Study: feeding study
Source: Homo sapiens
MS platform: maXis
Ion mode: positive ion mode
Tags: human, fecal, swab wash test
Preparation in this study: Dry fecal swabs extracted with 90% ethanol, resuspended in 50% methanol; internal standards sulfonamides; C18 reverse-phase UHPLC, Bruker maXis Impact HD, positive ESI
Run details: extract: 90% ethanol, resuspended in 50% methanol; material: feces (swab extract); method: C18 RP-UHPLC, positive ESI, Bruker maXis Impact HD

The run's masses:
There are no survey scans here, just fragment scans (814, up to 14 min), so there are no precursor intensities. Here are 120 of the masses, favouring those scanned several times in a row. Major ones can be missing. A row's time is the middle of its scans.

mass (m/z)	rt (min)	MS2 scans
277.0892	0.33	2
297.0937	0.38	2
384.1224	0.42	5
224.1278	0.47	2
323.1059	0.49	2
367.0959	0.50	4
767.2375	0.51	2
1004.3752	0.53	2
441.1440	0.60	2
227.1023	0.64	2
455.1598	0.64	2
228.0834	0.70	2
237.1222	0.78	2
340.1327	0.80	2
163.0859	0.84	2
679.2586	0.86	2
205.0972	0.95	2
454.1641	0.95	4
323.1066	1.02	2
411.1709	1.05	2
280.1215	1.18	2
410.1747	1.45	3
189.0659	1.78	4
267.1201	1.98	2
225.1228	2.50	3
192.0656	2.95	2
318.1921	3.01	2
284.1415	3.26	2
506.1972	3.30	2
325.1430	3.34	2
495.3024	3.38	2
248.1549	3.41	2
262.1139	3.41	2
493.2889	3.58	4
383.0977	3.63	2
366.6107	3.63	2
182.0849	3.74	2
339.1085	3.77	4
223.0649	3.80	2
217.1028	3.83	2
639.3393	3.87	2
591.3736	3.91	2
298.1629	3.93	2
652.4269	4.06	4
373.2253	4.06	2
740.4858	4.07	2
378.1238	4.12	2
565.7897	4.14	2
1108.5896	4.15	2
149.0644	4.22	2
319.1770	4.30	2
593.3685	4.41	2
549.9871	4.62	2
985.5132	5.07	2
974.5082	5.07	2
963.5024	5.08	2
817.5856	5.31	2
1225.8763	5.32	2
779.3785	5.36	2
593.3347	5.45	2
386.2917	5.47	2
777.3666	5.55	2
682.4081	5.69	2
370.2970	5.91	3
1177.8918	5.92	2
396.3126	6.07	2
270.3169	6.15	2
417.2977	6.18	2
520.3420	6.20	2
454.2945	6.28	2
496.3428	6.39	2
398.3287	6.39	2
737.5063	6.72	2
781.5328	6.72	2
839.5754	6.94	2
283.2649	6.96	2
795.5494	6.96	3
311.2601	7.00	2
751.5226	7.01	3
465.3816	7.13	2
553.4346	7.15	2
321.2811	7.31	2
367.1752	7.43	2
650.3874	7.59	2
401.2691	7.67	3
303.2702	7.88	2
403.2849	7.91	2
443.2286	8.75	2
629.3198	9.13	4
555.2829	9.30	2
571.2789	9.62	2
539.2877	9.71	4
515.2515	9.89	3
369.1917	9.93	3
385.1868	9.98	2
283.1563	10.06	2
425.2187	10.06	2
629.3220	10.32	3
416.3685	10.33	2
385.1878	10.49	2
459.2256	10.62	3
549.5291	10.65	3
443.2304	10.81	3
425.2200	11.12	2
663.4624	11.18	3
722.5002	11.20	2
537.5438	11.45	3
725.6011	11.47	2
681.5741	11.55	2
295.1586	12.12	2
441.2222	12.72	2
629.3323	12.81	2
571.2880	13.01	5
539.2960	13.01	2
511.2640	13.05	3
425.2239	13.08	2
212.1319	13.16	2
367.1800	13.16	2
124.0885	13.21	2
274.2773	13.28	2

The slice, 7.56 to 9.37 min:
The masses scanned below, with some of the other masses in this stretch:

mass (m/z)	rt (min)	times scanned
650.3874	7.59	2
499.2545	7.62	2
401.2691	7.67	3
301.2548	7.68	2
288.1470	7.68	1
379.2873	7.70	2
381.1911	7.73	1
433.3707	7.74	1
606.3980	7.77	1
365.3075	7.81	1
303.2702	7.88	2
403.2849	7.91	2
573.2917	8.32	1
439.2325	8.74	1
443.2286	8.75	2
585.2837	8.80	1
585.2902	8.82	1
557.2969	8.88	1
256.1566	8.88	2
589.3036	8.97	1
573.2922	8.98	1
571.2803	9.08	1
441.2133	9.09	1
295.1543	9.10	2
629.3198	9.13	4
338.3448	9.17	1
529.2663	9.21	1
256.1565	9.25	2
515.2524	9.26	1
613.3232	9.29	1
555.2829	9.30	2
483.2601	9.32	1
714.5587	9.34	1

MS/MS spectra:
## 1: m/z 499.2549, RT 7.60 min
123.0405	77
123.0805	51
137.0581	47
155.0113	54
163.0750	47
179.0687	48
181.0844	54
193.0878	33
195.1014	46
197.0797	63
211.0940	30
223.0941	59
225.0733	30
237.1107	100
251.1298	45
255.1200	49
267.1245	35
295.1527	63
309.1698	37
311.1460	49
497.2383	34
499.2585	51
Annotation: Tentative formulas, best first: C23H40NaO10+, score 0.08.

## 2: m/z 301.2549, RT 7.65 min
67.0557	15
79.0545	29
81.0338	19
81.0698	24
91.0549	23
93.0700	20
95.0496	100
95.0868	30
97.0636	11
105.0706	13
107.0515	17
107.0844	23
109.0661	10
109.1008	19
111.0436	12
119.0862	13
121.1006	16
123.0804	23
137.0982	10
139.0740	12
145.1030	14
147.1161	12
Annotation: The ion is C21H33O+. Estimated probability 0.99.
Candidates, with the chance of each:
2-[(1E,8Z,11Z)-heptadeca-1,8,11-trienyl]furan, CCCCCC=CCC=CCCCCCC=Cc1ccco1 as [M+H]+ 0.25
1,4-Epoxy-16-hydroxyheneicos-1,3,12,14-tetraene, CCCCCC(O)C=CC=CCCCCCCCc1ccco1 as [M+H-H2O]+ 0.09
none of these 0.66
Peak formulas, by exact mass:
m/z 79.0545 C6H7+
m/z 81.0338 C5H5O+
m/z 81.0698 C6H9+
m/z 91.0549 C7H7+
m/z 93.0700 C7H9+
m/z 95.0496 C6H7O+
m/z 95.0868 C7H11+
m/z 97.0636 C6H9O+
m/z 105.0706 C8H9+
m/z 107.0844 C8H11+
m/z 109.0661 C7H9O+
m/z 109.1008 C8H13+
m/z 119.0862 C9H11+
m/z 121.1006 C9H13+
m/z 147.1161 C11H15+

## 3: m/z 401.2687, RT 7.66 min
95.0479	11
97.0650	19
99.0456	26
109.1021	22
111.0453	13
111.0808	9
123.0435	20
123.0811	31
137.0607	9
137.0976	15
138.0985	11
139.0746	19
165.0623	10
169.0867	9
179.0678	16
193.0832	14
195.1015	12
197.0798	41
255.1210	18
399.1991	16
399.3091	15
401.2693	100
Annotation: Ion formula probably C23H38NaO4+. This ion alone may not settle the call. Estimated probability 0.63.
Peak formulas, by exact mass:
m/z 97.0650 C6H9O+
m/z 109.1021 C8H13+
m/z 111.0453 C6H7O2+
m/z 111.0808 C7H11O+
m/z 123.0435 C7H7O2+
m/z 137.0607 C8H9O2+
m/z 137.0976 C9H13O+
m/z 139.0746 C8H11O2+
m/z 169.0867 C9H13O3+
m/z 179.0678 C8H12NaO3+
m/z 193.0832 C9H14NaO3+
m/z 195.1015 C11H15O3+
m/z 401.2693 C23H38NaO4+ precursor

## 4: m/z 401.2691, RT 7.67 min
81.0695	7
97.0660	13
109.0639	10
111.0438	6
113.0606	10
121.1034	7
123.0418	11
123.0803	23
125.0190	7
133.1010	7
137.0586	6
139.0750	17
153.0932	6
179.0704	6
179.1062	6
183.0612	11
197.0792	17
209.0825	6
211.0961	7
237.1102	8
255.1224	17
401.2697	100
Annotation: Ion formula probably C25H37O4+. Estimated probability 0.66.
Candidates for C25H36O4 [M+H]+, with the chance of each:
CC(=O)OCCCC12CCC3C(CCC4=CC(=O)CCC43C)C1CCC2C(C)=O 0.07
CC(=O)OC1(C(C)=O)C(C)CCC2C3CCC4=CC(=O)CCC4(C)C3CCC21C 0.05
none of these 0.88
Peak formulas, by exact mass:
m/z 81.0695 C6H9+
m/z 97.0660 C6H9O+
m/z 109.0639 C7H9O+
m/z 111.0438 C6H7O2+
m/z 113.0606 C6H9O2+
m/z 133.1010 C10H13+
m/z 137.0586 C8H9O2+
m/z 139.0750 C8H11O2+
m/z 179.0704 C10H11O3+
m/z 179.1062 C11H15O2+
m/z 209.0825 C11H13O4+
m/z 211.0961 C11H15O4+
m/z 401.2697 C25H37O4+ precursor

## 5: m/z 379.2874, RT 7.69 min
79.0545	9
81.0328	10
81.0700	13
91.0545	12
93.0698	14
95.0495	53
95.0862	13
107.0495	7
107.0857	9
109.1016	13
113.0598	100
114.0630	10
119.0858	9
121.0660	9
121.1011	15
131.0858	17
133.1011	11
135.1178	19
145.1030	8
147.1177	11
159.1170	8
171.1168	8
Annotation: Likely formula C23H38O4 ([M+H]+, ion C23H39O4+). Estimated probability 0.71.
Candidates for C23H38O4 [M+H]+, with the chance of each:
Persenone A, CCCCCC=CCC=CCCCCCC=CC(=O)CC(O)COC(C)=O 0.31
none of these 0.69
Peak formulas, by exact mass:
m/z 79.0545 C6H7+
m/z 81.0328 C5H5O+
m/z 81.0700 C6H9+
m/z 91.0545 C7H7+
m/z 93.0698 C7H9+
m/z 95.0495 C6H7O+
m/z 95.0862 C7H11+
m/z 107.0495 C7H7O+
m/z 107.0857 C8H11+
m/z 109.1016 C8H13+
m/z 113.0598 C6H9O2+
m/z 119.0858 C9H11+
m/z 121.0660 C8H9O+
m/z 121.1011 C9H13+
m/z 131.0858 C10H11+
m/z 133.1011 C10H13+
m/z 135.1178 C10H15+
m/z 147.1177 C11H15+
m/z 159.1170 C12H15+
m/z 171.1168 C13H15+

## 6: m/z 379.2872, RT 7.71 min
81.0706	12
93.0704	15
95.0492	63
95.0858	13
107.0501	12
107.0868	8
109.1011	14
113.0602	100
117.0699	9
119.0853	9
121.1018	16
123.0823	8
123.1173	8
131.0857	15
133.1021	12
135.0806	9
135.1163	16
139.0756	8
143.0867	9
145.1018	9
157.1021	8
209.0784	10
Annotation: Likely formula C23H38O4 ([M+H]+, ion C23H39O4+). Estimated probability 0.70.
Candidates for C23H38O4 [M+H]+, with the chance of each:
Persenone A, CCCCCC=CCC=CCCCCCC=CC(=O)CC(O)COC(C)=O 0.31
none of these 0.69
Peak formulas, by exact mass:
m/z 81.0706 C6H9+
m/z 93.0704 C7H9+
m/z 95.0492 C6H7O+
m/z 95.0858 C7H11+
m/z 107.0501 C7H7O+
m/z 107.0868 C8H11+
m/z 109.1011 C8H13+
m/z 113.0602 C6H9O2+
m/z 117.0699 C9H9+
m/z 119.0853 C9H11+
m/z 121.1018 C9H13+
m/z 123.1173 C9H15+
m/z 131.0857 C10H11+
m/z 133.1021 C10H13+
m/z 135.0806 C9H11O+
m/z 135.1163 C10H15+
m/z 139.0756 C8H11O2+
m/z 143.0867 C11H11+
m/z 145.1018 C11H13+
m/z 157.1021 C12H13+

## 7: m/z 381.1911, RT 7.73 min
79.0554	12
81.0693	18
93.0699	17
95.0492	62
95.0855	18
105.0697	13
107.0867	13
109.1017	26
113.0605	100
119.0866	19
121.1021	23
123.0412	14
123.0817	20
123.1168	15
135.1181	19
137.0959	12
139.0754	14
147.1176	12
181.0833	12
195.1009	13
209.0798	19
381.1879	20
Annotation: Ion formula probably C20H29O7+. Estimated probability 0.52.
Peak formulas, by exact mass:
m/z 79.0554 C6H7+
m/z 81.0693 C6H9+
m/z 93.0699 C7H9+
m/z 95.0492 C6H7O+
m/z 95.0855 C7H11+
m/z 105.0697 C8H9+
m/z 107.0867 C8H11+
m/z 109.1017 C8H13+
m/z 113.0605 C6H9O2+
m/z 119.0866 C9H11+
m/z 121.1021 C9H13+
m/z 123.1168 C9H15+
m/z 135.1181 C10H15+
m/z 137.0959 C9H13O+
m/z 139.0754 C8H11O2+
m/z 147.1176 C11H15+
m/z 195.1009 C11H15O3+
m/z 209.0798 C11H13O4+

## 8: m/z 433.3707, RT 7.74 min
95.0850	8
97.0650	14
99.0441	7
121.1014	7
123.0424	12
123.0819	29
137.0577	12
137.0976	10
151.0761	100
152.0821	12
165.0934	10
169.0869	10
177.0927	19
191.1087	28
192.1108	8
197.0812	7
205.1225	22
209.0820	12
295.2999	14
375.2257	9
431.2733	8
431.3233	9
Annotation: Ion formula probably C28H49O3+. Estimated probability 0.76.
Peak formulas, by exact mass:
m/z 95.0850 C7H11+
m/z 97.0650 C6H9O+
m/z 99.0441 C5H7O2+
m/z 121.1014 C9H13+
m/z 137.0976 C9H13O+
m/z 151.0761 C9H11O2+
m/z 169.0869 C9H13O3+
m/z 205.1225 C13H17O2+
m/z 295.2999 C20H39O+

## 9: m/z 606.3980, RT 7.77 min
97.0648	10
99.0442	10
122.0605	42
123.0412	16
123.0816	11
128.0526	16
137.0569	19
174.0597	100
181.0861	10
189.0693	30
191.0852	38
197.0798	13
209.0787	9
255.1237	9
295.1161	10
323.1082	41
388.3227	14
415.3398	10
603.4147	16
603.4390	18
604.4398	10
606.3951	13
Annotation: No annotation.

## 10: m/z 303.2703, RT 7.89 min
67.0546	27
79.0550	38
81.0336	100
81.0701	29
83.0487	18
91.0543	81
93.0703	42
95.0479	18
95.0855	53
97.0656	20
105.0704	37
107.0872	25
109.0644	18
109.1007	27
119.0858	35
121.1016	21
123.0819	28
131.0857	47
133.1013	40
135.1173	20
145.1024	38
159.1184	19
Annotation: The ion is C21H35O+. Estimated probability 0.99.
Peak formulas, by exact mass:
m/z 67.0546 C5H7+
m/z 79.0550 C6H7+
m/z 81.0336 C5H5O+
m/z 81.0701 C6H9+
m/z 83.0487 C5H7O+
m/z 91.0543 C7H7+
m/z 93.0703 C7H9+
m/z 95.0479 C6H7O+
m/z 95.0855 C7H11+
m/z 97.0656 C6H9O+
m/z 105.0704 C8H9+
m/z 109.0644 C7H9O+
m/z 109.1007 C8H13+
m/z 119.0858 C9H11+
m/z 121.1016 C9H13+
m/z 131.0857 C10H11+
m/z 133.1013 C10H13+
m/z 135.1173 C10H15+
m/z 145.1024 C11H13+
m/z 159.1184 C12H15+

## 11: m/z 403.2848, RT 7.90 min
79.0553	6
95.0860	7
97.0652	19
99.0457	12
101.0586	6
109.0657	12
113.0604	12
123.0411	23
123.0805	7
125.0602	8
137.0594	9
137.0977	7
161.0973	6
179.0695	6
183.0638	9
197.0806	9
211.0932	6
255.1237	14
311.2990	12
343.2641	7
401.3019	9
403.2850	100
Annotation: Mass differences fit C2H4O2 to 343.2641. Fragments with one fitting formula: 109.0657 C7H9O+, 95.0860 C7H11+, 79.0553 C6H7+.

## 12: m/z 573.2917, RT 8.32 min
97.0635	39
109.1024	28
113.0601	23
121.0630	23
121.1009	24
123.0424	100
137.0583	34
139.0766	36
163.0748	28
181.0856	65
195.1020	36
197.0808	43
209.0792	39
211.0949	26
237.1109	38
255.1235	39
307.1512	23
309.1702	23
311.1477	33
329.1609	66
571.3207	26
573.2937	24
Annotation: Fragments with one fitting formula: 109.1024 C8H13+. Tentative formulas, best first: C26H46NaO12+, score 0.09.

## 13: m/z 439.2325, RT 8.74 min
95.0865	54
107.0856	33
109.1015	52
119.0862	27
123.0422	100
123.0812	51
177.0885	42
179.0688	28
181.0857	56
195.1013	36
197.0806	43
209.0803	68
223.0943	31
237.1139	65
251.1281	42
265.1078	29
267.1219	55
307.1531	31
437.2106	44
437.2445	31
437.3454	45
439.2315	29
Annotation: Fragments with one fitting formula: 119.0862 C9H11+, 109.1015 C8H13+, 107.0856 C8H11+, 95.0865 C7H11+.

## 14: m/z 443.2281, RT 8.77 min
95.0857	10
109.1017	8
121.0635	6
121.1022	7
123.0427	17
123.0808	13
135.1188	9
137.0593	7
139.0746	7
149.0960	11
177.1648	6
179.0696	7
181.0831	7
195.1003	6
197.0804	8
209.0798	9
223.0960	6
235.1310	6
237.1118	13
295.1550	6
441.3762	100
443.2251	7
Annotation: Ion formula probably C22H35O9+. The call may need more than this one scan. Much of the strong signal is not assigned to this ion.

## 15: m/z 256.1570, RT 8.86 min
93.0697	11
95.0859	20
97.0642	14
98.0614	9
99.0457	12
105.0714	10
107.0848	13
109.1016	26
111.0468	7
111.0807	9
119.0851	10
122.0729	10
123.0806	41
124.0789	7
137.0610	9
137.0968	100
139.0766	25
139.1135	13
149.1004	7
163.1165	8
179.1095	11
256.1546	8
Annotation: The ion is C13H22NO4+. Estimated probability 0.97.
Peak formulas, by exact mass:
m/z 93.0697 C7H9+
m/z 95.0859 C7H11+
m/z 97.0642 C6H9O+
m/z 98.0614 C5H8NO+
m/z 107.0848 C8H11+
m/z 109.1016 C8H13+
m/z 111.0807 C7H11O+
m/z 119.0851 C9H11+
m/z 137.0610 C8H9O2+
m/z 137.0968 C9H13O+
m/z 139.0766 C8H11O2+

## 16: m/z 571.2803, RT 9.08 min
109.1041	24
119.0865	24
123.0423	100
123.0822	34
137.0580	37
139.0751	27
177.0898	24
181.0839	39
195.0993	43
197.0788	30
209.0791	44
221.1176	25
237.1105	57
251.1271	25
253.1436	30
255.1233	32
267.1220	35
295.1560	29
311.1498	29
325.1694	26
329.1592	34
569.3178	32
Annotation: Fragments with one fitting formula: 119.0865 C9H11+.

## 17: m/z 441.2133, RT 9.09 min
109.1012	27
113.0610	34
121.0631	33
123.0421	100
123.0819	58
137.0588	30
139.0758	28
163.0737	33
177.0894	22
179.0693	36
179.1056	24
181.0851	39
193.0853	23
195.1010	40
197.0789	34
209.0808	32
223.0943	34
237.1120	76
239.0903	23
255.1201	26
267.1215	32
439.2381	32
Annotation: Fragments with one fitting formula: 113.0610 C6H9O2+, 109.1012 C8H13+.

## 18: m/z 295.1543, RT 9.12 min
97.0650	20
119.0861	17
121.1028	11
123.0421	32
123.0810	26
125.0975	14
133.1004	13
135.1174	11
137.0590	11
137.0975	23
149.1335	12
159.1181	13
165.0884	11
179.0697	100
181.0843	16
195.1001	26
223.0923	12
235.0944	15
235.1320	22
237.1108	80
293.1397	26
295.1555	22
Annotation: Ion formula probably C16H23O5+. The call may need more than this one scan. Estimated probability 0.56.
Peak formulas, by exact mass:
m/z 97.0650 C6H9O+
m/z 119.0861 C9H11+
m/z 125.0975 C8H13O+
m/z 133.1004 C10H13+
m/z 135.1174 C10H15+
m/z 137.0590 C8H9O2+
m/z 137.0975 C9H13O+
m/z 149.1335 C11H17+
m/z 159.1181 C12H15+
m/z 179.0697 C10H11O3+
m/z 195.1001 C11H15O3+
m/z 235.1320 C14H19O3+ (loss of C2H4O2)
m/z 237.1108 C13H17O4+ (loss of C3H6O)
m/z 295.1555 C16H23O5+ precursor

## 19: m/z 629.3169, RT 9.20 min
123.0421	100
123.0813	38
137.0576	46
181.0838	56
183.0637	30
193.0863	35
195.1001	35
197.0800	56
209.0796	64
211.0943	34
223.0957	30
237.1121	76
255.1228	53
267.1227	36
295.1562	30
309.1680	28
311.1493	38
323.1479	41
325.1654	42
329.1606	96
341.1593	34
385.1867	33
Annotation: Tentative formulas, best first: C29H50NaO13+, score 0.11.

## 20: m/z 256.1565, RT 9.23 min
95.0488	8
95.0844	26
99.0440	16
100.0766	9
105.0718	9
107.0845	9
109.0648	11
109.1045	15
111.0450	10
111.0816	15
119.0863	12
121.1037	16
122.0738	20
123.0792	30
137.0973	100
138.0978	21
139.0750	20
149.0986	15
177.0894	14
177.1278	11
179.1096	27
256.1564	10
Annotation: The ion is C13H22NO4+. This scan alone may not settle the call. Estimated probability 0.95.
Peak formulas, by exact mass:
m/z 95.0488 C6H7O+
m/z 95.0844 C7H11+
m/z 99.0440 C5H7O2+
m/z 100.0766 C5H10NO+
m/z 107.0845 C8H11+
m/z 109.0648 C7H9O+
m/z 111.0450 C6H7O2+
m/z 111.0816 C7H11O+
m/z 119.0863 C9H11+
m/z 137.0973 C9H13O+
m/z 139.0750 C8H11O2+
m/z 177.1278 C12H17O+ (loss of CH5NO3)
m/z 256.1564 C13H22NO4+ precursor

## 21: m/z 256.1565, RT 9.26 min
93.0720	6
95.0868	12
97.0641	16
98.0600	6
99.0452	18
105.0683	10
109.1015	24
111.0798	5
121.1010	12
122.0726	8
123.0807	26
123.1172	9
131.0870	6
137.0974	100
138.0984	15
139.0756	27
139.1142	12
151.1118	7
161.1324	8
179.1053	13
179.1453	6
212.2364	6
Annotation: The ion is C13H22NO4+. Estimated probability 0.97.
Peak formulas, by exact mass:
m/z 95.0868 C7H11+
m/z 97.0641 C6H9O+
m/z 98.0600 C5H8NO+
m/z 99.0452 C5H7O2+
m/z 109.1015 C8H13+
m/z 111.0798 C7H11O+
m/z 121.1010 C9H13+
m/z 123.1172 C9H15+
m/z 131.0870 C10H11+
m/z 137.0974 C9H13O+
m/z 139.0756 C8H11O2+
m/z 151.1118 C10H15O+
m/z 161.1324 C12H17+ (loss of CH5NO4)

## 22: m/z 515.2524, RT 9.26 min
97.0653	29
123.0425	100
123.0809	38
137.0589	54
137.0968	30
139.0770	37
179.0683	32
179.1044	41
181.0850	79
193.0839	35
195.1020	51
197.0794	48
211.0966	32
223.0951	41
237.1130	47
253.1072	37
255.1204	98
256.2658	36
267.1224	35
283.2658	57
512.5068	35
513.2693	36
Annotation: No annotation.

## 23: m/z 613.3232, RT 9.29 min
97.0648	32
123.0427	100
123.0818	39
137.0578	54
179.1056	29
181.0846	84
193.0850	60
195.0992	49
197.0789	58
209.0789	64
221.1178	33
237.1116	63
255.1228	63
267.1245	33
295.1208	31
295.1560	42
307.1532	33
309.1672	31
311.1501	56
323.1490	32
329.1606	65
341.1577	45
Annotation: Not annotated.

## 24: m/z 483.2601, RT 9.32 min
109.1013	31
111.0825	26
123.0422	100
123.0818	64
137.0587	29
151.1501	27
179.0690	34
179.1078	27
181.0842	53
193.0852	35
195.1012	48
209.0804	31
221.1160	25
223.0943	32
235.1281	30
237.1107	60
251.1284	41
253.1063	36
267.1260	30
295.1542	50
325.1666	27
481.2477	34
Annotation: Fragments with one fitting formula: 109.1013 C8H13+.

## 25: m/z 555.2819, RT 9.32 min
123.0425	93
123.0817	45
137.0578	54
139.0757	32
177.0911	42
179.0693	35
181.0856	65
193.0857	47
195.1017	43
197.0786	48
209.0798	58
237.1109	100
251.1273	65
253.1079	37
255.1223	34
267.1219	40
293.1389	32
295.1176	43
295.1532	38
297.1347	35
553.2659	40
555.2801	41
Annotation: Unknown.

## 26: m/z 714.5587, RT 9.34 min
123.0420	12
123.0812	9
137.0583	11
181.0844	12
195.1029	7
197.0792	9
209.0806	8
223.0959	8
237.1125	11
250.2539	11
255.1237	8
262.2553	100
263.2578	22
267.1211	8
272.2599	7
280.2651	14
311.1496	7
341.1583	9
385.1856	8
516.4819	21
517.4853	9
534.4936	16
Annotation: Mass differences fit C6H12O6 to 534.4936.

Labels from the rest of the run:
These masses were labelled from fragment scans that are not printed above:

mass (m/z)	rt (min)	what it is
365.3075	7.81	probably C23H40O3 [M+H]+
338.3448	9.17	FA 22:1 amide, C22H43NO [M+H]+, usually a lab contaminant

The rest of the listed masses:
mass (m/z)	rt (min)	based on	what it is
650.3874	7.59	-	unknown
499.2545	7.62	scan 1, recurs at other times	unknown (perhaps background, or a peak's tail)
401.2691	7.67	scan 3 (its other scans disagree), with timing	probably [M+Na]+ of the molecule that gives 379.2873 (C23H38O4)
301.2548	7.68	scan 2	C21H33O+
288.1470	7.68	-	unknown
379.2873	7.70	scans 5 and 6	probably C23H38O4 [M+H]+
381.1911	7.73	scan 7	tentatively C20H29O7+
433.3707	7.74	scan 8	tentatively C28H49O3+
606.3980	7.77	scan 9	unknown
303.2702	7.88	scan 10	C21H35O+
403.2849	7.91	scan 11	unknown
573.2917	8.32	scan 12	unknown
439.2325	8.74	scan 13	unknown
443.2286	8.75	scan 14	tentatively C22H35O9+ (the spectrum may be mixed)
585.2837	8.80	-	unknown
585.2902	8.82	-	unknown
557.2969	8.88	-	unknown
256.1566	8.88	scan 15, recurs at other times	C13H22NO4+ (perhaps background, or a peak's tail)
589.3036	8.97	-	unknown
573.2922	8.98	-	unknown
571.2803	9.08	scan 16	unknown
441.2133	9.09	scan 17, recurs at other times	unknown (perhaps background, or a peak's tail)
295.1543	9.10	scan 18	tentatively C16H23O5+
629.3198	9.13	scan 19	unknown
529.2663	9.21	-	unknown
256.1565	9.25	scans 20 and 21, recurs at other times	probably C13H22NO4+ (perhaps background, or a peak's tail)
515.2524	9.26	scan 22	unknown
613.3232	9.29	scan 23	unknown
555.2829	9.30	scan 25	unknown
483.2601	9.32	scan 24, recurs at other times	unknown (perhaps background, or a peak's tail)
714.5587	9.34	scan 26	unknown

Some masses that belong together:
- At 7.70 min, 2 masses probably come from one molecule, C23H38O4: 379.2873 [M+H]+ and 401.2691 [M+Na]+.